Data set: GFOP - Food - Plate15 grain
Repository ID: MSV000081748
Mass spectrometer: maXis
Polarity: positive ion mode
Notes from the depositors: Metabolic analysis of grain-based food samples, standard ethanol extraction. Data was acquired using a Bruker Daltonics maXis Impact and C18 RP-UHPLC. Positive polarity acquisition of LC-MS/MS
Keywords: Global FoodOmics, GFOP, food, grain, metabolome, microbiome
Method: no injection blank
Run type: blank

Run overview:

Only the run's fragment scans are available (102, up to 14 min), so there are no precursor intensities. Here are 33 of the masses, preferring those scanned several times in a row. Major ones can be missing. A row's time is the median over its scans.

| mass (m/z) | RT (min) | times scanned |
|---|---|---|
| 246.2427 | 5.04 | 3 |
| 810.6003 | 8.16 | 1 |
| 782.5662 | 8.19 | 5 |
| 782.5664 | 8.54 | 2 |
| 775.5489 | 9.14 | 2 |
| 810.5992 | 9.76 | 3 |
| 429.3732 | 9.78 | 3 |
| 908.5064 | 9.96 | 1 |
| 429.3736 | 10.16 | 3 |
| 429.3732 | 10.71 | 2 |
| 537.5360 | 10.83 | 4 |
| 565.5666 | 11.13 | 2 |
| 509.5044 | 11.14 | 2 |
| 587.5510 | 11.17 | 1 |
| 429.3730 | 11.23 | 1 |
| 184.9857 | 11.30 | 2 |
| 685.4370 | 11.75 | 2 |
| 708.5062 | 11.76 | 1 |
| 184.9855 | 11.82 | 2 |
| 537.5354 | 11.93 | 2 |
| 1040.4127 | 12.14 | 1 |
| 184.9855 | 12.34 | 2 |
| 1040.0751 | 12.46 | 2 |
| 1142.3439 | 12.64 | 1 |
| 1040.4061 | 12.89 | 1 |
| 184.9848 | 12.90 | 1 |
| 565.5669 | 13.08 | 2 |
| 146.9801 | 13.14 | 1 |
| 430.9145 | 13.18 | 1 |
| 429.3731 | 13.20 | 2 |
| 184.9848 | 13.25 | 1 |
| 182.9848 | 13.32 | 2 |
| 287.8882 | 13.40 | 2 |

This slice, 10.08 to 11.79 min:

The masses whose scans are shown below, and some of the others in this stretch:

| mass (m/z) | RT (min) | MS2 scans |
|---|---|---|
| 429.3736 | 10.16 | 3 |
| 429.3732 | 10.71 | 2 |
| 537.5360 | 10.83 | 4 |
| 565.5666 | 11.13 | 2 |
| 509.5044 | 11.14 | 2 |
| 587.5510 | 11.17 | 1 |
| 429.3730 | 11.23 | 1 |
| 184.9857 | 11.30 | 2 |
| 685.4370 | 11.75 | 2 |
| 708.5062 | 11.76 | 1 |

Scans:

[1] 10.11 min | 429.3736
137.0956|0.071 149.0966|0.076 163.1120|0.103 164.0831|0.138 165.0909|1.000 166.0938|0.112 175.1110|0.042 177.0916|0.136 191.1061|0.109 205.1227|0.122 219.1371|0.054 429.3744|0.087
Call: C29H49O2+; most likely C29H48O2 as [M+H]+. No structure assigned. (p = 0.74). Class: Prenol lipids.
Annotated peaks: 137.0956 C9H13O+; 149.0966 C10H13O+; 163.1120 C11H15O+; 164.0831 C10H12O2+•; 165.0909 C10H13O2+; 175.1110 C12H15O+; 177.0916 C11H13O2+; 191.1061 C12H15O2+; 205.1227 C13H17O2+; 219.1371 C14H19O2+; 429.3744 C29H49O2+ precursor

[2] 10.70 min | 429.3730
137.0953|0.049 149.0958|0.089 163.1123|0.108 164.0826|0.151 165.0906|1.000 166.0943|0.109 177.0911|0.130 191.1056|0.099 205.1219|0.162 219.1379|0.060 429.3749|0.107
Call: C29H49O2+; most likely C29H48O2 as [M+H]+. No structure assigned. (p = 0.74).
Annotated peaks: 137.0953 C9H13O+; 149.0958 C10H13O+; 163.1123 C11H15O+; 164.0826 C10H12O2+•; 165.0906 C10H13O2+; 177.0911 C11H13O2+; 191.1056 C12H15O2+; 205.1219 C13H17O2+; 219.1379 C14H19O2+; 429.3749 C29H49O2+ precursor

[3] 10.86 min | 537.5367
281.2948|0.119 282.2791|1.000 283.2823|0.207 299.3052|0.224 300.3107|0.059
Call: [M+H]+ of C34H68N2O2; a weak lead is N-[2-(hexadecanoylamino)ethyl]hexadecanamide, CCCCCCCCCCCCCCCC(=O)NCCNC(=O)CCCCCCCCCCCCCCC or something close to it. (p = 0.51).
Annotated peaks: 281.2948 C18H37N2+; 282.2791 C18H36NO+; 299.3052 C18H39N2O+
Structure candidates for C34H68N2O2 [M+H]+, most likely first: 0.40 N-[2-(hexadecanoylamino)ethyl]hexadecanamide, CCCCCCCCCCCCCCCC(=O)NCCNC(=O)CCCCCCCCCCCCCCC; 0.60 something else

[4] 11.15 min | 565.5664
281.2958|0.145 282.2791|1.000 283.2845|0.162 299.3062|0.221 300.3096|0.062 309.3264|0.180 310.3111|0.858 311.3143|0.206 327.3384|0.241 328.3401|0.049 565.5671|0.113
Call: [M+H]+ of C36H72N2O2; a weak lead is N-[2-(hexadecanoylamino)ethyl]octadecanamide, CCCCCCCCCCCCCCCCCC(=O)NCCNC(=O)CCCCCCCCCCCCCCC or something close to it. (p = 0.52).
Annotated peaks: 281.2958 C18H37N2+; 282.2791 C18H36NO+; 299.3062 C18H39N2O+; 309.3264 C20H41N2+; 310.3111 C20H40NO+; 327.3384 C20H43N2O+; 565.5671 C36H73N2O2+ precursor
Structure candidates for C36H72N2O2 [M+H]+, most likely first: 0.43 N-[2-(hexadecanoylamino)ethyl]octadecanamide, CCCCCCCCCCCCCCCCCC(=O)NCCNC(=O)CCCCCCCCCCCCCCC; 0.57 something else

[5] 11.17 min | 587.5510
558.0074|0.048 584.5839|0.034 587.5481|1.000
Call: Ion formula C36H72N2NaO2+; adduct and structure open. Another ion of the same compound would help confirm this.

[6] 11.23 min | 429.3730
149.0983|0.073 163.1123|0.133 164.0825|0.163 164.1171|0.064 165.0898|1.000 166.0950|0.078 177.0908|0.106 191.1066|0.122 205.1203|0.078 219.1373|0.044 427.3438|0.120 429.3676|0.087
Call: Tentative composition C29H49O2+. A better scan would help confirm this.

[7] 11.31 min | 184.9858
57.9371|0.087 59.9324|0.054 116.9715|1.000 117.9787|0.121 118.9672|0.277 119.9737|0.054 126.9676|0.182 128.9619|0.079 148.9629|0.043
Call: Reads as inorganic or metal-containing ion. (p = 0.80)

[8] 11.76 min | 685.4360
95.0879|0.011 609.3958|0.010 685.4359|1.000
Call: Tentative composition C42H63NaO4P+. Another ion of the same compound would help confirm this.

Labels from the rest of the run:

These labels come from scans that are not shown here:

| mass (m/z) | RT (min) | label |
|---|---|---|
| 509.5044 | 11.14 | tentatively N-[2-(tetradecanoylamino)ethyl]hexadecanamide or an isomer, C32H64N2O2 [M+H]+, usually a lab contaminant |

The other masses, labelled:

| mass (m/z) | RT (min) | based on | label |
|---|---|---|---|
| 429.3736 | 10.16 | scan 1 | probably C29H48O2 [M+H]+ |
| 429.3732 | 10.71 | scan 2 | probably C29H48O2 [M+H]+ |
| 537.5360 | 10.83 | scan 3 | tentatively N-[2-(hexadecanoylamino)ethyl]hexadecanamide or an isomer, C34H68N2O2 [M+H]+, usually a lab contaminant |
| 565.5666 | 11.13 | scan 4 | tentatively N-[2-(hexadecanoylamino)ethyl]octadecanamide or an isomer, C36H72N2O2 [M+H]+, usually a lab contaminant |
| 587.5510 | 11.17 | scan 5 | probably C36H72N2NaO2+ |
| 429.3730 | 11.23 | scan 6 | tentatively C29H49O2+ |
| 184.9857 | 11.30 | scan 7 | probably an inorganic or metal-containing ion |
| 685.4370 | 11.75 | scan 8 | tentatively C42H63NaO4P+ |
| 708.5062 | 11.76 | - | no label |